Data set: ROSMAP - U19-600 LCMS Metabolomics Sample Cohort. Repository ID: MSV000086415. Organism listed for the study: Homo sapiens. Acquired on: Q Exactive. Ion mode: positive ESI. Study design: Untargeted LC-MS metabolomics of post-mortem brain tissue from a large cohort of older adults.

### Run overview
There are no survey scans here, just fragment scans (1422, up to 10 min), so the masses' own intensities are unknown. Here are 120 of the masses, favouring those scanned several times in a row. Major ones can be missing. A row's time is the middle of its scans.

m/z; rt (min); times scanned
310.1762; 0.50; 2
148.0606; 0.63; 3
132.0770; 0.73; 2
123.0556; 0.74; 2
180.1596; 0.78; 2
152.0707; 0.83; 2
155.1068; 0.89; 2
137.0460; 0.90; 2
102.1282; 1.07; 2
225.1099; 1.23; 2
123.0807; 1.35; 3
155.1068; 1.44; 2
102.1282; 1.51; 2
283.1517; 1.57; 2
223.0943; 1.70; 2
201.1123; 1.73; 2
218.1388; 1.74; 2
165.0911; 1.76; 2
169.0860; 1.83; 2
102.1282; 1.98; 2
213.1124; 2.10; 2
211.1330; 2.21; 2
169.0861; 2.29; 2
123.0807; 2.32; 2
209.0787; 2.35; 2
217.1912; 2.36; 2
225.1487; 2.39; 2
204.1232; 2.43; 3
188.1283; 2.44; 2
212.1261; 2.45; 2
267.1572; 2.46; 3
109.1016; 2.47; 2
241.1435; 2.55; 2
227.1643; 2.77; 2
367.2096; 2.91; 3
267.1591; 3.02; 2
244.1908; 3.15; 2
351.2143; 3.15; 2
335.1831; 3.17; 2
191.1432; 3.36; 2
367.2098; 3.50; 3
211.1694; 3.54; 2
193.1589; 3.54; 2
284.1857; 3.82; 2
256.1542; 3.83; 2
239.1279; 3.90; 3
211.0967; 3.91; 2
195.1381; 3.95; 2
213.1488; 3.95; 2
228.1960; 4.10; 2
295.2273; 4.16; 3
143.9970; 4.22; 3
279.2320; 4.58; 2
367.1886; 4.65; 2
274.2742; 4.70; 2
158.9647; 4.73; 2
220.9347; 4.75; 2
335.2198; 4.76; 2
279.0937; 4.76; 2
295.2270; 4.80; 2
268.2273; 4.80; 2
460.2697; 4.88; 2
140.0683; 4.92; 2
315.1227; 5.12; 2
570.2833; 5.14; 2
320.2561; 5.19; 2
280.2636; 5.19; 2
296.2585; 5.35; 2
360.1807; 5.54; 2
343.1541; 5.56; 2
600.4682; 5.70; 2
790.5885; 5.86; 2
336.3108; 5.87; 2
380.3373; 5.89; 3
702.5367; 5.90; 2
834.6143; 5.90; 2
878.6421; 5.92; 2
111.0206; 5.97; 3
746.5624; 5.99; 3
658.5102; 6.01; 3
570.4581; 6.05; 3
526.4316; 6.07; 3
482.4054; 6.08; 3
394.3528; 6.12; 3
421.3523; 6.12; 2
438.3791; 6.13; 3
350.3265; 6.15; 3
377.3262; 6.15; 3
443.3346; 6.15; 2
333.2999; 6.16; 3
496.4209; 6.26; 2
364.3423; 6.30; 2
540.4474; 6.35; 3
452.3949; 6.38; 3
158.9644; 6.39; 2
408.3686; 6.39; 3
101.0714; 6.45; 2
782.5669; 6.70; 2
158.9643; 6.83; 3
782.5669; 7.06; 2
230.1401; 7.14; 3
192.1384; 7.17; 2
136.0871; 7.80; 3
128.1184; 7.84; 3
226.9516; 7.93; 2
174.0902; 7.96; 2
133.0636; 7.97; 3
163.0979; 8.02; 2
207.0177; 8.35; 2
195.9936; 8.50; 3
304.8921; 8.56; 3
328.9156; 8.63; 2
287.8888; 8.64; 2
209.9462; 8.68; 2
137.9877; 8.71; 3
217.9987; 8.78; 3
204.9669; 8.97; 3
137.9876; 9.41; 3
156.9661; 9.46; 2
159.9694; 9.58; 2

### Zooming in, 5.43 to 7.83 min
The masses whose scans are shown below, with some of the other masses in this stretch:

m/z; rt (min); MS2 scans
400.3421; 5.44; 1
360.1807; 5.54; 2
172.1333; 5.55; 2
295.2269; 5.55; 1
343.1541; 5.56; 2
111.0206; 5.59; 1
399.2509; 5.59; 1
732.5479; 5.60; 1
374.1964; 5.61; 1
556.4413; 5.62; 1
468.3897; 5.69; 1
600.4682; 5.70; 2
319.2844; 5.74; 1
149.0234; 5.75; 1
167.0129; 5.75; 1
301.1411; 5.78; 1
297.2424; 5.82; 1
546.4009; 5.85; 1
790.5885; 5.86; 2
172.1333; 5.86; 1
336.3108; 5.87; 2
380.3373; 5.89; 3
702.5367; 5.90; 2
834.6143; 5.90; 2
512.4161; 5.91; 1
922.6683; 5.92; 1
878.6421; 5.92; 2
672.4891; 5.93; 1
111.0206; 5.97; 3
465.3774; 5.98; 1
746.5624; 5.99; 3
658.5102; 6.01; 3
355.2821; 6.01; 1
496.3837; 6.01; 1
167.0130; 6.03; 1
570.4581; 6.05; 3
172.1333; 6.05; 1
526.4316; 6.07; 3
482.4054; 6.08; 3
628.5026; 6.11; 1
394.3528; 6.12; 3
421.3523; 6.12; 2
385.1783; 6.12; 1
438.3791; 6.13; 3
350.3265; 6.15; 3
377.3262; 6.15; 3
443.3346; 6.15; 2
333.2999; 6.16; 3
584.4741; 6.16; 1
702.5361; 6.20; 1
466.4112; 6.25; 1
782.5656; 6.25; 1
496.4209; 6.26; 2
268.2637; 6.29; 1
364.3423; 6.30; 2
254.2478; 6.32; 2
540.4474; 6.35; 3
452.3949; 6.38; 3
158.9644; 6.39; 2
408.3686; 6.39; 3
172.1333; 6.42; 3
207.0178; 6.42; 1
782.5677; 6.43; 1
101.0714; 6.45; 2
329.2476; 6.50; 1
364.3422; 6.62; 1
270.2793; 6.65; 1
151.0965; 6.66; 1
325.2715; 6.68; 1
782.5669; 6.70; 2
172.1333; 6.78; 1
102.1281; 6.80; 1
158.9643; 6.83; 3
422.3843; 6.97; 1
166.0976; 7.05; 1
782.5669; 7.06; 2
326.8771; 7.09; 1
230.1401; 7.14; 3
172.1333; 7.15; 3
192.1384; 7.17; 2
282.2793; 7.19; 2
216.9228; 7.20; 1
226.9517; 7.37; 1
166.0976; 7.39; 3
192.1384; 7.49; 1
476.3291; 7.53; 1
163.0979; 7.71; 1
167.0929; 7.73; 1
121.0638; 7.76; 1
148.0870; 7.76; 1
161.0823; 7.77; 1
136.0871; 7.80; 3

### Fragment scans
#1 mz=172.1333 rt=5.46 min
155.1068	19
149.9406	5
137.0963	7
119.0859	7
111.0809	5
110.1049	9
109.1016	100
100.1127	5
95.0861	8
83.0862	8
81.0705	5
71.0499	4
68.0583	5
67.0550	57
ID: Ion C9H18NO2+, likely [M+NH4]+ of C9H14O2; structure open. Confidence 0.95.
Peak assignments: m/z 155.1068 C9H15O2+; m/z 137.0963 C9H13O+; m/z 119.0859 C9H11+; m/z 111.0809 C7H11O+; m/z 109.1016 C8H13+; m/z 95.0861 C7H11+; m/z 83.0862 C6H11+; m/z 81.0705 C6H9+; m/z 71.0499 C4H7O+; m/z 67.0550 C5H7+

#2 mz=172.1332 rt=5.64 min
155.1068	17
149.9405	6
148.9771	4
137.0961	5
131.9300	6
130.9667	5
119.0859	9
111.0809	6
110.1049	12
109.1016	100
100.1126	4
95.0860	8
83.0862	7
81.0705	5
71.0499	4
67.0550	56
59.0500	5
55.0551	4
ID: Ion formula C9H18NO2+; adduct and structure open. Possibly formed in the source. Confidence 1.00.
Peak assignments: m/z 155.1068 C9H15O2+; m/z 137.0961 C9H13O+; m/z 119.0859 C9H11+; m/z 111.0809 C7H11O+; m/z 109.1016 C8H13+; m/z 95.0860 C7H11+; m/z 83.0862 C6H11+; m/z 81.0705 C6H9+; m/z 71.0499 C4H7O+; m/z 67.0550 C5H7+; m/z 59.0500 C3H7O+; m/z 55.0551 C4H7+

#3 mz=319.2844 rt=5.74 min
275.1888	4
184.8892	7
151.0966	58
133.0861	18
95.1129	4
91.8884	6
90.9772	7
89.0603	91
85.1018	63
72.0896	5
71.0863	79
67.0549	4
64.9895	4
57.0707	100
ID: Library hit: Triethylene Glycol Monododecyl Ether; C18H38O4; [M+H]+; CCCCCCCCCCCCOCCOCCOCCO. Chain isomers are possible.
Peak assignments: m/z 151.0966 C6H15O4+; m/z 85.1018 C6H13+; m/z 71.0863 C5H11+; m/z 57.0707 C4H9+

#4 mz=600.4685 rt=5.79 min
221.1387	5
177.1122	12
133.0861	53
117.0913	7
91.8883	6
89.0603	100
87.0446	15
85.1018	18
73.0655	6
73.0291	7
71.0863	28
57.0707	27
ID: Level 2: Polidocanol | C30H62O10 | [M+NH4]+ | CCCCCCCCCCCCOCCOCCOCCOCCOCCOCCOCCOCCOCCO Chain isomers are possible. Compound class: Organic oxygen compounds > Organooxygen compounds.
Peak assignments: m/z 221.1387 C10H21O5+; m/z 177.1122 C8H17O4+; m/z 133.0861 C6H13O3+; m/z 117.0913 C6H13O2+; m/z 89.0603 C4H9O2+; m/z 87.0446 C4H7O2+; m/z 85.1018 C6H13+; m/z 73.0655 C4H9O+; m/z 71.0863 C5H11+; m/z 57.0707 C4H9+

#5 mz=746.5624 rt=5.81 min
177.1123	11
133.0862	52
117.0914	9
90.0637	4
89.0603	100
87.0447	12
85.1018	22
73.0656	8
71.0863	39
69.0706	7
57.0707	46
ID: Ion C37H80NO13+, likely [M+NH4]+ of C37H76O13; structure open. Confidence 0.98. Class: Organooxygen compounds.
Peak assignments: m/z 177.1123 C8H17O4+; m/z 133.0862 C6H13O3+; m/z 117.0914 C6H13O2+; m/z 89.0603 C4H9O2+; m/z 87.0447 C4H7O2+; m/z 85.1018 C6H13+; m/z 73.0656 C4H9O+; m/z 71.0863 C5H11+; m/z 69.0706 C5H9+; m/z 57.0707 C4H9+

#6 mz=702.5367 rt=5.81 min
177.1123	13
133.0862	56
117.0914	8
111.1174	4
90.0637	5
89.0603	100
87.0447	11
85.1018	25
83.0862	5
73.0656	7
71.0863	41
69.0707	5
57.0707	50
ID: Ion C35H76NO12+, likely [M+NH4]+ of C35H72O12; structure open. Confidence 0.96.
Peak assignments: m/z 177.1123 C8H17O4+; m/z 133.0862 C6H13O3+; m/z 117.0914 C6H13O2+; m/z 111.1174 C8H15+; m/z 89.0603 C4H9O2+; m/z 87.0447 C4H7O2+; m/z 85.1018 C6H13+; m/z 83.0862 C6H11+; m/z 73.0656 C4H9O+; m/z 71.0863 C5H11+; m/z 69.0707 C5H9+; m/z 57.0707 C4H9+

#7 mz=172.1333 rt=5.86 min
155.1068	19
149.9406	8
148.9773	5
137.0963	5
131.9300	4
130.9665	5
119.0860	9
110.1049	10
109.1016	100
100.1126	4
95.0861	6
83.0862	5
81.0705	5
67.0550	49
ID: Ion C9H18NO2+, likely [M+NH4]+ of C9H14O2; structure open. Confidence 0.95.
Peak assignments: m/z 155.1068 C9H15O2+; m/z 137.0963 C9H13O+; m/z 119.0860 C9H11+; m/z 109.1016 C8H13+; m/z 95.0861 C7H11+; m/z 83.0862 C6H11+; m/z 81.0705 C6H9+; m/z 67.0550 C5H7+

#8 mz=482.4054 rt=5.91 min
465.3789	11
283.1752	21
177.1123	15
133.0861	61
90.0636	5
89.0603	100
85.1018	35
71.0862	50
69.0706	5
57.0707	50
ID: Ion C25H56NO7+, likely [M+NH4]+ of C25H52O7; structure open. Confidence 1.00. Class: Organooxygen compounds.
Peak assignments: m/z 465.3789 C25H53O7+; m/z 283.1752 C12H27O7+; m/z 85.1018 C6H13+; m/z 71.0862 C5H11+; m/z 69.0706 C5H9+; m/z 57.0707 C4H9+

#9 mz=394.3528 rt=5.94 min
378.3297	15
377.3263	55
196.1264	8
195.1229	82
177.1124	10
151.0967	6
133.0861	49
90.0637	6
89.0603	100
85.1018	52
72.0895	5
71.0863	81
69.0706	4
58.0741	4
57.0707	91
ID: Ion C21H48NO5+, likely [M+NH4]+ of C21H44O5; structure open. Confidence 0.99.
Peak assignments: m/z 377.3263 C21H45O5+; m/z 195.1229 C8H19O5+; m/z 151.0967 C6H15O4+; m/z 85.1018 C6H13+; m/z 71.0863 C5H11+; m/z 69.0706 C5H9+; m/z 57.0707 C4H9+

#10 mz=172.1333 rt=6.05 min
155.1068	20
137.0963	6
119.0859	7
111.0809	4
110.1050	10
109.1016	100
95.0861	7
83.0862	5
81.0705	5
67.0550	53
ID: Ion C9H18NO2+, likely [M+NH4]+ of C9H14O2; structure open. Confidence 0.95.
Peak assignments: m/z 155.1068 C9H15O2+; m/z 137.0963 C9H13O+; m/z 119.0859 C9H11+; m/z 111.0809 C7H11O+; m/z 109.1016 C8H13+; m/z 95.0861 C7H11+; m/z 83.0862 C6H11+; m/z 81.0705 C6H9+; m/z 67.0550 C5H7+

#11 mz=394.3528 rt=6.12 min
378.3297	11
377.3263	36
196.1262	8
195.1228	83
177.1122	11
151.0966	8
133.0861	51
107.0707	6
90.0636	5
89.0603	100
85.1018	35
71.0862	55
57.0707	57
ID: Ion C21H48NO5+, likely [M+NH4]+ of C21H44O5; structure open. Confidence 0.99. Class: Organooxygen compounds.
Peak assignments: m/z 377.3263 C21H45O5+; m/z 195.1228 C8H19O5+; m/z 151.0966 C6H15O4+; m/z 107.0707 C4H11O3+; m/z 85.1018 C6H13+; m/z 71.0862 C5H11+; m/z 57.0707 C4H9+

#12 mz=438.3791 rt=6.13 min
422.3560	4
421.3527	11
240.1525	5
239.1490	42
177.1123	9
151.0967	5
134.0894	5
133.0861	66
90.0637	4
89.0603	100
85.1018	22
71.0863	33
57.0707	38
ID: Ion C23H52NO6+, likely [M+NH4]+ of C23H48O6; structure open. Confidence 0.99. Class: Organooxygen compounds.
Peak assignments: m/z 421.3527 C23H49O6+; m/z 239.1490 C10H23O6+; m/z 151.0967 C6H15O4+; m/z 85.1018 C6H13+; m/z 71.0863 C5H11+; m/z 57.0707 C4H9+

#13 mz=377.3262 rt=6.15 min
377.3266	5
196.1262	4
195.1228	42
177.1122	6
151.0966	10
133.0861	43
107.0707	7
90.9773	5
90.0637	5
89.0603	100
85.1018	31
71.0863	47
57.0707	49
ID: This mass peaks at the same time as that of scan 9, and the two masses fit one molecule, C21H44O5, as [M+NH4]+ there and [M+H]+ here. Tentatively 2-[2-[2-(2-tridecoxyethoxy)ethoxy]ethoxy]ethanol, CCCCCCCCCCCCCOCCOCCOCCOCCO or a related isomer (C21H44O5, [M+H]+). Confidence 0.58. Class: Organooxygen compounds.
Peak assignments: m/z 377.3266 C21H45O5+ precursor; m/z 195.1228 C8H19O5+; m/z 151.0966 C6H15O4+; m/z 107.0707 C4H11O3+; m/z 85.1018 C6H13+; m/z 71.0863 C5H11+; m/z 57.0707 C4H9+

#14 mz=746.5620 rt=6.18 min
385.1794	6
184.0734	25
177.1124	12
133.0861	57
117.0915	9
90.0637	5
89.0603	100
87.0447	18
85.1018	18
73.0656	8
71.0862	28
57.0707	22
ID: Ion C37H80NO13+, likely [M+NH4]+ of C37H76O13; structure open. Confidence 0.95. Class: Organooxygen compounds.
Peak assignments: m/z 177.1124 C8H17O4+; m/z 133.0861 C6H13O3+; m/z 117.0915 C6H13O2+; m/z 89.0603 C4H9O2+; m/z 87.0447 C4H7O2+; m/z 85.1018 C6H13+; m/z 73.0656 C4H9O+; m/z 71.0862 C5H11+; m/z 57.0707 C4H9+

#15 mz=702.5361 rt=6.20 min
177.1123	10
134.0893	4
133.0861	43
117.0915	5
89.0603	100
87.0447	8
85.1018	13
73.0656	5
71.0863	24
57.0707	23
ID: Ion C35H76NO12+, likely [M+NH4]+ of C35H72O12; structure open. Confidence 0.95.
Peak assignments: m/z 177.1123 C8H17O4+; m/z 133.0861 C6H13O3+; m/z 117.0915 C6H13O2+; m/z 89.0603 C4H9O2+; m/z 87.0447 C4H7O2+; m/z 85.1018 C6H13+; m/z 73.0656 C4H9O+; m/z 71.0863 C5H11+; m/z 57.0707 C4H9+

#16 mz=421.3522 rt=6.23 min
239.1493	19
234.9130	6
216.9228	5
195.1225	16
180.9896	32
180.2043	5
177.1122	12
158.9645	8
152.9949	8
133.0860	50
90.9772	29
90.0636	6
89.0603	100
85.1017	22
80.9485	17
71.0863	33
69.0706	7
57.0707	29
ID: Comes out with scan 12, and the two masses fit one molecule, C23H48O6, as [M+NH4]+ there and [M+H]+ here. So this ion is probably C23H49O6+.
Peak assignments: m/z 239.1493 C10H23O6+; m/z 195.1225 C8H19O5+; m/z 85.1017 C6H13+; m/z 71.0863 C5H11+; m/z 69.0706 C5H9+; m/z 57.0707 C4H9+
Structure candidates for C23H48O6 [M+H]+, most likely first: 2-[2-[2-[2-(2-tridecoxyethoxy)ethoxy]ethoxy]ethoxy]ethanol, CCCCCCCCCCCCCOCCOCCOCCOCCOCCO (0.48); other (0.52)

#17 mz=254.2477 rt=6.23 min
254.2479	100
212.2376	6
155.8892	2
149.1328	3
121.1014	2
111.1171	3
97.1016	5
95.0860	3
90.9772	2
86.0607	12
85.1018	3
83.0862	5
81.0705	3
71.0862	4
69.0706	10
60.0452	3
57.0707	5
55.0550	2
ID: Ion formula C16H32NO+; adduct and structure open. Confidence 1.00.
Peak assignments: m/z 254.2479 C16H32NO+ precursor; m/z 212.2376 C14H30N+; m/z 121.1014 C9H13+; m/z 111.1171 C8H15+; m/z 97.1016 C7H13+; m/z 95.0860 C7H11+; m/z 86.0607 C4H8NO+; m/z 85.1018 C6H13+; m/z 83.0862 C6H11+; m/z 81.0705 C6H9+; m/z 71.0862 C5H11+; m/z 69.0706 C5H9+; m/z 60.0452 C2H6NO+; m/z 57.0707 C4H9+; m/z 55.0550 C4H7+
Structure candidates for C16H31NO [M+H]+, most likely first: N-tetradec-1-enylacetamide, CCCCCCCCCCCCC=CNC(C)=O (0.09); other (0.91)

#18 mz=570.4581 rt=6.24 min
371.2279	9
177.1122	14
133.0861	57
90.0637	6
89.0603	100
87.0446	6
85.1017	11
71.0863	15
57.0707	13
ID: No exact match. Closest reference: Polidocanol, CCCCCCCCCCCCOCCOCCOCCOCCOCCOCCOCCOCCOCCO ([M+NH4]+ 600.4681), shifted by -30.0106 (-CH2O). Likely C29H60O9, observed as [M+NH4]+. Treat the relationship as a lead only.
Peak assignments: m/z 177.1122 C8H17O4+; m/z 133.0861 C6H13O3+; m/z 89.0603 C4H9O2+; m/z 87.0446 C4H7O2+; m/z 85.1017 C6H13+; m/z 71.0863 C5H11+; m/z 57.0707 C4H9+

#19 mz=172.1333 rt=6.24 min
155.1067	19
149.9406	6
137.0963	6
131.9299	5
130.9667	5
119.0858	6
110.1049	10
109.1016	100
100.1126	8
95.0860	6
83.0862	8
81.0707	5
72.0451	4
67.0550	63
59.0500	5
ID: Ion C9H18NO2+, likely [M+NH4]+ of C9H14O2; structure open. Confidence 0.95.
Peak assignments: m/z 155.1067 C9H15O2+; m/z 137.0963 C9H13O+; m/z 119.0858 C9H11+; m/z 109.1016 C8H13+; m/z 95.0860 C7H11+; m/z 83.0862 C6H11+; m/z 81.0707 C6H9+; m/z 67.0550 C5H7+; m/z 59.0500 C3H7O+

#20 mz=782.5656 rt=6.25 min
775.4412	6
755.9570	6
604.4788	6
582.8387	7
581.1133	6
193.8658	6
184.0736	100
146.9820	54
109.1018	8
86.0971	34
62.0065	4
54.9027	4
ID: Ion formula C42H82NNaO8P+; adduct and structure open. Confidence 0.95. Class: Glycerophospholipids.
Peak assignments: m/z 146.9820 C2H5NaO4P+; m/z 109.1018 C8H13+; m/z 86.0971 C5H12N+

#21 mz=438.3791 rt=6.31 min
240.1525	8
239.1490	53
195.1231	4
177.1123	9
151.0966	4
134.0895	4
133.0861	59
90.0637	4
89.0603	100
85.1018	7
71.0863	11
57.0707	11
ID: Ion C23H52NO6+, likely [M+NH4]+ of C23H48O6; structure open. Confidence 0.90. Class: Organooxygen compounds.
Peak assignments: m/z 239.1490 C10H23O6+; m/z 195.1231 C8H19O5+; m/z 151.0966 C6H15O4+; m/z 85.1018 C6H13+; m/z 71.0863 C5H11+; m/z 57.0707 C4H9+
Structure candidates for C23H48O6 [M+NH4]+, most likely first: 2-[2-[2-[2-(2-tridecoxyethoxy)ethoxy]ethoxy]ethoxy]ethanol, CCCCCCCCCCCCCOCCOCCOCCOCCOCCO (0.13); CCCCCCCCCCCC(C)OCCOCCOCCOCCOCCO (in silico) (0.08); CCCCCCCC(CCCCC)OCCOCCOCCOCCOCCO (0.03); other (0.76)

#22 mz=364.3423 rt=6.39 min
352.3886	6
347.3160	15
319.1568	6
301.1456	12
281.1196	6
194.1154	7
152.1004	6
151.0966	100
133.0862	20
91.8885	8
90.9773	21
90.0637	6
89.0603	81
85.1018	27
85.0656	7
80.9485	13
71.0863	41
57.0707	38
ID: Ion C20H46NO4+, likely [M+NH4]+ of C20H42O4; structure open. Confidence 0.94. Class: Organooxygen compounds.
Peak assignments: m/z 347.3160 C20H43O4+; m/z 151.0966 C6H15O4+; m/z 85.1018 C6H13+; m/z 85.0656 C5H9O+; m/z 71.0863 C5H11+; m/z 57.0707 C4H9+
Structure candidates for C20H42O4 [M+NH4]+, most likely first: 2-[2-(2-tetradecoxyethoxy)ethoxy]ethanol, CCCCCCCCCCCCCCOCCOCCOCCO (0.44); other (0.56)

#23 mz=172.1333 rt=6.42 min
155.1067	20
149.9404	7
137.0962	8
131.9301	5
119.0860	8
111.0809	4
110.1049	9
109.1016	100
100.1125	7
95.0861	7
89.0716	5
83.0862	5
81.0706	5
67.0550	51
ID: Ion C9H18NO2+, likely [M+NH4]+ of C9H14O2; structure open. Confidence 0.95.
Peak assignments: m/z 155.1067 C9H15O2+; m/z 137.0962 C9H13O+; m/z 119.0860 C9H11+; m/z 111.0809 C7H11O+; m/z 109.1016 C8H13+; m/z 95.0861 C7H11+; m/z 83.0862 C6H11+; m/z 81.0706 C6H9+; m/z 67.0550 C5H7+

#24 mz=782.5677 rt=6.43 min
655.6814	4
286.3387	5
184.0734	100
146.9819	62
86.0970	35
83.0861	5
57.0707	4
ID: Ion formula C42H82NNaO8P+; adduct and structure open. Confidence 0.95.
Peak assignments: m/z 146.9819 C2H5NaO4P+; m/z 86.0970 C5H12N+; m/z 83.0861 C6H11+; m/z 57.0707 C4H9+

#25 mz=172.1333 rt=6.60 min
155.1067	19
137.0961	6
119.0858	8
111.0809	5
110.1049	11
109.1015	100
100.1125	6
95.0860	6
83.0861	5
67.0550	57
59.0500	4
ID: Ion C9H18NO2+, likely [M+NH4]+ of C9H14O2; structure open. Confidence 0.94.
Peak assignments: m/z 155.1067 C9H15O2+; m/z 137.0961 C9H13O+; m/z 119.0858 C9H11+; m/z 111.0809 C7H11O+; m/z 109.1015 C8H13+; m/z 95.0860 C7H11+; m/z 83.0861 C6H11+; m/z 67.0550 C5H7+; m/z 59.0500 C3H7O+

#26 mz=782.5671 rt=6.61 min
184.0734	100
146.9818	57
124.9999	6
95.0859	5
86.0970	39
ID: Ion formula C42H82NNaO8P+; adduct and structure open. Confidence 0.95. Class: Glycerophospholipids.
Peak assignments: m/z 146.9818 C2H5NaO4P+; m/z 95.0859 C7H11+; m/z 86.0970 C5H12N+

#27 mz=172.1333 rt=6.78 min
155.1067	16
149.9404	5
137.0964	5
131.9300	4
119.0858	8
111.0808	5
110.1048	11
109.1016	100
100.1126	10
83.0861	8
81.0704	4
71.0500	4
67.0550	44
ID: Ion C9H18NO2+, likely [M+NH4]+ of C9H14O2; structure open. Confidence 0.94.
Peak assignments: m/z 155.1067 C9H15O2+; m/z 137.0964 C9H13O+; m/z 119.0858 C9H11+; m/z 111.0808 C7H11O+; m/z 109.1016 C8H13+; m/z 83.0861 C6H11+; m/z 81.0704 C6H9+; m/z 71.0500 C4H7O+; m/z 67.0550 C5H7+

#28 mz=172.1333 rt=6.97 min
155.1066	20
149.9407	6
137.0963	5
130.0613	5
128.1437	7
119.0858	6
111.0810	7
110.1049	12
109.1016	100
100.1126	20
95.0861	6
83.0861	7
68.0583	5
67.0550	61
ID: Ion formula C9H18NO2+; adduct and structure open. Confidence 1.00.
Peak assignments: m/z 155.1066 C9H15O2+; m/z 137.0963 C9H13O+; m/z 119.0858 C9H11+; m/z 111.0810 C7H11O+; m/z 109.1016 C8H13+; m/z 95.0861 C7H11+; m/z 83.0861 C6H11+; m/z 67.0550 C5H7+

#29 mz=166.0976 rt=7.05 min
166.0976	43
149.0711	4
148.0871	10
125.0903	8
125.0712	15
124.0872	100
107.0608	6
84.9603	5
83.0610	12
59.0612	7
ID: Ion C8H12N3O+, likely [M+H]+ of C8H11N3O; structure open. Confidence 0.87.
Peak assignments: m/z 166.0976 C8H12N3O+ precursor; m/z 149.0711 C8H9N2O+; m/z 148.0871 C8H10N3+; m/z 125.0712 C6H9N2O+; m/z 124.0872 C6H10N3+; m/z 107.0608 C6H7N2+; m/z 83.0610 C4H7N2+; m/z 59.0612 C2H7N2+
Structure candidates for C8H11N3O [M+H]+, most likely first: N-(2,5-dimethylpyrimidin-4-yl)acetamide, CC(=O)Nc1nc(C)ncc1C (in silico) (0.09); CC(=O)Nc1cnc(C)nc1C (in silico) (0.04); CC(=O)Nc1nc(C)cnc1C (in silico) (0.04); other (0.83)

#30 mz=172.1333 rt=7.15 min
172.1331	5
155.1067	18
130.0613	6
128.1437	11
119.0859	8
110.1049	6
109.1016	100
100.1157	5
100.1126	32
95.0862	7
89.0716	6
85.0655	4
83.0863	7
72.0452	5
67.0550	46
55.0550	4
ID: Ion formula C9H18NO2+; adduct and structure open. Confidence 1.00.
Peak assignments: m/z 172.1331 C9H18NO2+ precursor; m/z 155.1067 C9H15O2+; m/z 119.0859 C9H11+; m/z 109.1016 C8H13+; m/z 95.0862 C7H11+; m/z 85.0655 C5H9O+; m/z 83.0863 C6H11+; m/z 67.0550 C5H7+; m/z 55.0550 C4H7+

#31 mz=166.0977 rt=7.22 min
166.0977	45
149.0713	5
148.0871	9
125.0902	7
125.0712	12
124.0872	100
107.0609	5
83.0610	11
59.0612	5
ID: Ion C8H12N3O+, likely [M+H]+ of C8H11N3O; structure open. Confidence 0.86.
Peak assignments: m/z 166.0977 C8H12N3O+ precursor; m/z 149.0713 C8H9N2O+; m/z 148.0871 C8H10N3+; m/z 125.0712 C6H9N2O+; m/z 124.0872 C6H10N3+; m/z 107.0609 C6H7N2+; m/z 83.0610 C4H7N2+; m/z 59.0612 C2H7N2+
Structure candidates for C8H11N3O [M+H]+, most likely first: N-(2,5-dimethylpyrimidin-4-yl)acetamide, CC(=O)Nc1nc(C)ncc1C (in silico) (0.09); CC(=O)Nc1cnc(C)nc1C (in silico) (0.04); CC(=O)Nc1nc(C)cnc1C (in silico) (0.04); other (0.83)

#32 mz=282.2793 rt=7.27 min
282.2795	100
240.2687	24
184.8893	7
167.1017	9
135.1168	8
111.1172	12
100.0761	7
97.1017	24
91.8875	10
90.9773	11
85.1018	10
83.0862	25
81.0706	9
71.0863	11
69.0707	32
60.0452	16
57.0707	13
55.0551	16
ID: Ion formula C18H36NO+; adduct and structure open. Confidence 1.00.
Peak assignments: m/z 282.2795 C18H36NO+ precursor; m/z 240.2687 C16H34N+; m/z 135.1168 C10H15+; m/z 111.1172 C8H15+; m/z 100.0761 C5H10NO+; m/z 97.1017 C7H13+; m/z 85.1018 C6H13+; m/z 83.0862 C6H11+; m/z 81.0706 C6H9+; m/z 71.0863 C5H11+; m/z 69.0707 C5H9+; m/z 60.0452 C2H6NO+; m/z 57.0707 C4H9+; m/z 55.0551 C4H7+
Structure candidates, most likely first: CCCCCCC=CCCCCCCCCNC(C)=O as [M+H]+ (in silico) (0.08); N-[(2S,3R)-3-hydroxyhexadecan-2-yl]acetamide, CCCCCCCCCCCCCC(O)C(C)NC(C)=O as [M+H-H2O]+ (0.04); other (0.88)

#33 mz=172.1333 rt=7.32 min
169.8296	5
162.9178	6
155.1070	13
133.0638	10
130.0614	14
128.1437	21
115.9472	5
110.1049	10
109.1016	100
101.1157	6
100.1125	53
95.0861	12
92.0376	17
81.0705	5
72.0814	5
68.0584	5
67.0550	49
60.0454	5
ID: Ion formula C9H18NO2+; adduct and structure open. Confidence 1.00.
Peak assignments: m/z 155.1070 C9H15O2+; m/z 109.1016 C8H13+; m/z 95.0861 C7H11+; m/z 81.0705 C6H9+; m/z 67.0550 C5H7+

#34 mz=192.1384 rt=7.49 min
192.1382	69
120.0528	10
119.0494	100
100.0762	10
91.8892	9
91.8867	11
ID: Ion formula C12H18NO+; adduct and structure open. Confidence 1.00. Class: Benzene and substituted derivatives.
Peak assignments: m/z 192.1382 C12H18NO+ precursor; m/z 119.0494 C8H7O+; m/z 100.0762 C5H10NO+

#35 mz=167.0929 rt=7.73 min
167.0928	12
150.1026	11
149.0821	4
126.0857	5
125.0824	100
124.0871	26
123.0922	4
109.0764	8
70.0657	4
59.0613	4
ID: Ion C7H11N4O+, likely [M+H]+ of C7H10N4O; structure open. Confidence 0.93. Class: Organonitrogen compounds.
Peak assignments: m/z 167.0928 C7H11N4O+ precursor; m/z 149.0821 C7H9N4+; m/z 125.0824 C5H9N4+; m/z 124.0871 C6H10N3+; m/z 109.0764 C6H9N2+; m/z 70.0657 C4H8N+; m/z 59.0613 C2H7N2+
Structure candidates for C7H10N4O [M+H]+, most likely first: CC(=O)Nc1nc(C)nc(C)n1 (in silico) (0.06); CC(=O)Nc1nnc(C)c(C)n1 (in silico) (0.05); N-[6-(methylamino)pyrimidin-4-yl]acetamide, CNc1cc(NC(C)=O)ncn1 (0.04); other (0.85)

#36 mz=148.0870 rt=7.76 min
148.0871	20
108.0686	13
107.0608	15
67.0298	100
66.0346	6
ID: Ion formula C8H10N3+; adduct and structure open. Confidence 1.00.
Peak assignments: m/z 148.0871 C8H10N3+ precursor; m/z 108.0686 C6H8N2+•; m/z 107.0608 C6H7N2+; m/z 67.0298 C3H3N2+; m/z 66.0346 C4H4N+
Structure candidates for C8H9N3 [M+H]+, most likely first: 5,7-dimethylimidazo[1,2-a]pyrimidine, Cc1cc(C)n2ccnc2n1 (0.19); other (0.81)

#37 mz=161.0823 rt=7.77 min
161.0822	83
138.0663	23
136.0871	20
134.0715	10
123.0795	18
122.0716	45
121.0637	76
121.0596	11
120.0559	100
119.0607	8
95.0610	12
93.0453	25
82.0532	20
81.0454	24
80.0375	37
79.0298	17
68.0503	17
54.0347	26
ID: Ion formula C8H9N4+; adduct and structure open. Confidence 0.98.
Peak assignments: m/z 161.0822 C8H9N4+ precursor; m/z 134.0715 C7H8N3+; m/z 122.0716 C6H8N3+; m/z 121.0637 C6H7N3+•; m/z 120.0559 C6H6N3+; m/z 119.0607 C7H7N2+; m/z 95.0610 C5H7N2+; m/z 93.0453 C5H5N2+; m/z 81.0454 C4H5N2+; m/z 80.0375 C4H4N2+•; m/z 79.0298 C4H3N2+; m/z 68.0503 C4H6N+; m/z 54.0347 C3H4N+

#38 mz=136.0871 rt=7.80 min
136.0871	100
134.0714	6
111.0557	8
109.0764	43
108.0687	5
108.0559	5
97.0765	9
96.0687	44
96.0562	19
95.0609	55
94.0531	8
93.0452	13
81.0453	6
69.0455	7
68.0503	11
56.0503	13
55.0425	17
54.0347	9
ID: Ion formula C7H10N3+; adduct and structure open. Confidence 0.94.
Peak assignments: m/z 136.0871 C7H10N3+ precursor; m/z 109.0764 C6H9N2+; m/z 108.0559 C5H6N3+; m/z 97.0765 C5H9N2+; m/z 96.0562 C4H6N3+; m/z 95.0609 C5H7N2+; m/z 94.0531 C5H6N2+•; m/z 93.0452 C5H5N2+; m/z 81.0453 C4H5N2+; m/z 69.0455 C3H5N2+; m/z 68.0503 C4H6N+; m/z 56.0503 C3H6N+; m/z 54.0347 C3H4N+

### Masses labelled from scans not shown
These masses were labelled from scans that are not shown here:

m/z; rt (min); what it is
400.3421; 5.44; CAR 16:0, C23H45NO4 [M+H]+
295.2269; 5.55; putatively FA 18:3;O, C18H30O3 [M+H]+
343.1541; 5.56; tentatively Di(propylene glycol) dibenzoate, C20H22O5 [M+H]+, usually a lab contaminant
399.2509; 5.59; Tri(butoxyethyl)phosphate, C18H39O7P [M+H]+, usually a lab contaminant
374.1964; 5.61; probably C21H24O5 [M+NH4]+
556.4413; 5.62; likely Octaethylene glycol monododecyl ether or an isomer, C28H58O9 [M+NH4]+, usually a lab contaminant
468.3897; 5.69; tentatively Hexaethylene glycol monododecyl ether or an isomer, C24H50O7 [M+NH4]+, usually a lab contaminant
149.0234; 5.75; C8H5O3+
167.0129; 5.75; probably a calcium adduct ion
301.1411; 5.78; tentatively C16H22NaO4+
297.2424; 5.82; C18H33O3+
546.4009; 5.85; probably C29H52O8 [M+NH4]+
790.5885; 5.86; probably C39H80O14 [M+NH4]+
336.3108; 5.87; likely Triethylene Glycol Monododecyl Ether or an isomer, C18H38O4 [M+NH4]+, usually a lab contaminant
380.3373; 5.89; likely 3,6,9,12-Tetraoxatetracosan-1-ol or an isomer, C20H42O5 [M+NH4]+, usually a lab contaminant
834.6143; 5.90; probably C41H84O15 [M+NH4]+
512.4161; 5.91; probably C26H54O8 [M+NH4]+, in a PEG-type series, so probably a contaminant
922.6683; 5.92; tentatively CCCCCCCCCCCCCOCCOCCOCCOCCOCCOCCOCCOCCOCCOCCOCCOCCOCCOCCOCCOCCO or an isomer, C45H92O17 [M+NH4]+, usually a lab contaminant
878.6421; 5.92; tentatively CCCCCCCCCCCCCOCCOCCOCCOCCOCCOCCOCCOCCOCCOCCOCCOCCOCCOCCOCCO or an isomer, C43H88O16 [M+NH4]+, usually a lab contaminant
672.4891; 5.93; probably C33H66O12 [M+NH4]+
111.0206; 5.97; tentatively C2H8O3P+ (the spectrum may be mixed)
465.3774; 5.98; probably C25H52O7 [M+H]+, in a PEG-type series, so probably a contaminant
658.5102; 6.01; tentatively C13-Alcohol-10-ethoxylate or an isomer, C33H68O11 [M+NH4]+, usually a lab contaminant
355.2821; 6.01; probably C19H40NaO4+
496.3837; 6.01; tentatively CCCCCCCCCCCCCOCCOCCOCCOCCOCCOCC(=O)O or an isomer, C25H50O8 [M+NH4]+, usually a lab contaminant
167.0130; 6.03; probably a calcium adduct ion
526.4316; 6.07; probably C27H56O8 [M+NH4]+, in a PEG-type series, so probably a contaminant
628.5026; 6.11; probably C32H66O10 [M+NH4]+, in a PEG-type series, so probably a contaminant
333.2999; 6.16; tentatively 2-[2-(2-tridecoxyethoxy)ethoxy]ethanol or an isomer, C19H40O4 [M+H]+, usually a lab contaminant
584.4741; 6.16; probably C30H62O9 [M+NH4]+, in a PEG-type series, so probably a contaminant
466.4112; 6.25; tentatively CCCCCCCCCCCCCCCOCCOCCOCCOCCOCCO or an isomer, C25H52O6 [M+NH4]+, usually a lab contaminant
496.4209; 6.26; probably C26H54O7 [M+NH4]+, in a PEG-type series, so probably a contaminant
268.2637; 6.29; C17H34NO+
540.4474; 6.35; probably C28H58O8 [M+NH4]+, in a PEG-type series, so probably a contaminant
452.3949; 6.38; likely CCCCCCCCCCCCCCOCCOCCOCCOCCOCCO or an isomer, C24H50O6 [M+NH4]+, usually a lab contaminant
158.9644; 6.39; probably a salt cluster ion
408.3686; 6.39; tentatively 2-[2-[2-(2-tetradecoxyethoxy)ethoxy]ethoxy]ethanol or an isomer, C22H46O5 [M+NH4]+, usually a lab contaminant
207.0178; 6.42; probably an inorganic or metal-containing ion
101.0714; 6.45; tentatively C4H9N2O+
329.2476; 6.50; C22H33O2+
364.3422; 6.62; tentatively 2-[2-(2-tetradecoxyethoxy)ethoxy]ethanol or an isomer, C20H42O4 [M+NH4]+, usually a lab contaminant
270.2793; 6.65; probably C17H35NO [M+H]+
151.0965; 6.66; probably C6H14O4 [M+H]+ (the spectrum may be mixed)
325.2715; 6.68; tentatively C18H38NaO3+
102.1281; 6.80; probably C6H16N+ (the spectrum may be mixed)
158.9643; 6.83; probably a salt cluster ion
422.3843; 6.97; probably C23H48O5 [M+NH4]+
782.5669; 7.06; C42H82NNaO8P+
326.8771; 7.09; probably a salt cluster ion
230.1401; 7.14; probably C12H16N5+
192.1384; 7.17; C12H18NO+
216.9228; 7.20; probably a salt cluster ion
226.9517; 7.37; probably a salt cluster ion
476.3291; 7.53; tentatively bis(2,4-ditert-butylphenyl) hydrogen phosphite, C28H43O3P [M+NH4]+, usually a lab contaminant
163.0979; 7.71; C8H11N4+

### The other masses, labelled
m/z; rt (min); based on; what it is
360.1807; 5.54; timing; probably [M+NH4]+ of the molecule that gives 343.1541 (tentatively Di(propylene glycol) dibenzoate), usually a lab contaminant
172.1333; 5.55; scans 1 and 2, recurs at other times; probably C9H14O2 [M+NH4]+ (perhaps background, or a peak's tail)
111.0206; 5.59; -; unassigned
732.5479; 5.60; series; likely a PEG-type polymer or detergent, one of a series with steps of C2H4O
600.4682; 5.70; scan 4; putatively Polidocanol or an isomer, C30H62O10 [M+NH4]+, usually a lab contaminant
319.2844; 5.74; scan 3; putatively Triethylene Glycol Monododecyl Ether or an isomer, C18H38O4 [M+H]+, usually a lab contaminant
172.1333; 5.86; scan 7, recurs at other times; probably C9H14O2 [M+NH4]+ (perhaps background, or a peak's tail)
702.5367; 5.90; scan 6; probably C35H72O12 [M+NH4]+
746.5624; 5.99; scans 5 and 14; probably C37H76O13 [M+NH4]+
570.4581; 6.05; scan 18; probably C29H60O9 [M+NH4]+, in a PEG-type series, so probably a contaminant
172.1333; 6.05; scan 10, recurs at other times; probably C9H14O2 [M+NH4]+ (perhaps background, or a peak's tail)
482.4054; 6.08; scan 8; probably C25H52O7 [M+NH4]+, in a PEG-type series, so probably a contaminant
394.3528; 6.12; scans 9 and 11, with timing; probably [M+NH4]+ of the molecule that gives 377.3262 (C21H44O5), usually a lab contaminant
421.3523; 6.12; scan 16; probably C23H48O6 [M+H]+, in a PEG-type series, so probably a contaminant
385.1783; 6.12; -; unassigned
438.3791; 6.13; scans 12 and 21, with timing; probably [M+NH4]+ of the molecule that gives 421.3523 (C23H48O6), in a PEG-type series, so probably a contaminant
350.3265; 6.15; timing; probably [M+NH4]+ of the molecule that gives 333.2999 (tentatively 2-[2-(2-tridecoxyethoxy)ethoxy]ethanol or an isomer), usually a lab contaminant
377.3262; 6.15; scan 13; tentatively 2-[2-[2-(2-tridecoxyethoxy)ethoxy]ethoxy]ethanol or an isomer, C21H44O5 [M+H]+, usually a lab contaminant
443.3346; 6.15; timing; probably [M+Na]+ of the molecule that gives 421.3523 (C23H48O6), in a PEG-type series, so probably a contaminant
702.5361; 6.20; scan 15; probably C35H72O12 [M+NH4]+
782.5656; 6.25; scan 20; C42H82NNaO8P+
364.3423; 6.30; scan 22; probably C20H42O4 [M+NH4]+, in a PEG-type series, so probably a contaminant
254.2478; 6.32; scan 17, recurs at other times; C16H32NO+ (perhaps background, or a peak's tail)
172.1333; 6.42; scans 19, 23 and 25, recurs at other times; probably C9H14O2 [M+NH4]+ (perhaps background, or a peak's tail)
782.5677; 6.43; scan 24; C42H82NNaO8P+
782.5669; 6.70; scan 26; C42H82NNaO8P+
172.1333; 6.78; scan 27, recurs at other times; probably C9H14O2 [M+NH4]+ (perhaps background, or a peak's tail)
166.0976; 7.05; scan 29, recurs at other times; probably C8H11N3O [M+H]+ (perhaps background, or a peak's tail)
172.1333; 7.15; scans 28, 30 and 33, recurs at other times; C9H18NO2+ (perhaps background, or a peak's tail)
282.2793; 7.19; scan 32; C18H36NO+
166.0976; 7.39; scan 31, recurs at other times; probably C8H11N3O [M+H]+ (perhaps background, or a peak's tail)
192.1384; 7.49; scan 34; C12H18NO+
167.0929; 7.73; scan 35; probably C7H10N4O [M+H]+
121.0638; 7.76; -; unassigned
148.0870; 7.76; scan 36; C8H10N3+
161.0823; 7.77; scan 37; C8H9N4+
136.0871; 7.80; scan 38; C7H10N3+

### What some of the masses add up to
- At 5.56 min, 2 masses probably come from one molecule, tentatively Di(propylene glycol) dibenzoate (C20H22O5), usually a lab contaminant: 343.1541 [M+H]+ and 360.1807 [M+NH4]+.
- At 6.12 min, 3 masses probably come from one molecule, C23H48O6, in a PEG-type series, so probably a contaminant: 421.3523 [M+H]+, 443.3346 [M+Na]+ and 438.3791 [M+NH4]+.
- At 6.15 min, 2 masses probably come from one molecule, tentatively 2-[2-[2-(2-tridecoxyethoxy)ethoxy]ethoxy]ethanol or an isomer (C21H44O5), usually a lab contaminant: 377.3262 [M+H]+ and 394.3528 [M+NH4]+.
- At 6.16 min, 2 masses probably come from one molecule, tentatively 2-[2-(2-tridecoxyethoxy)ethoxy]ethanol or an isomer (C19H40O4), usually a lab contaminant: 333.2999 [M+H]+ and 350.3265 [M+NH4]+.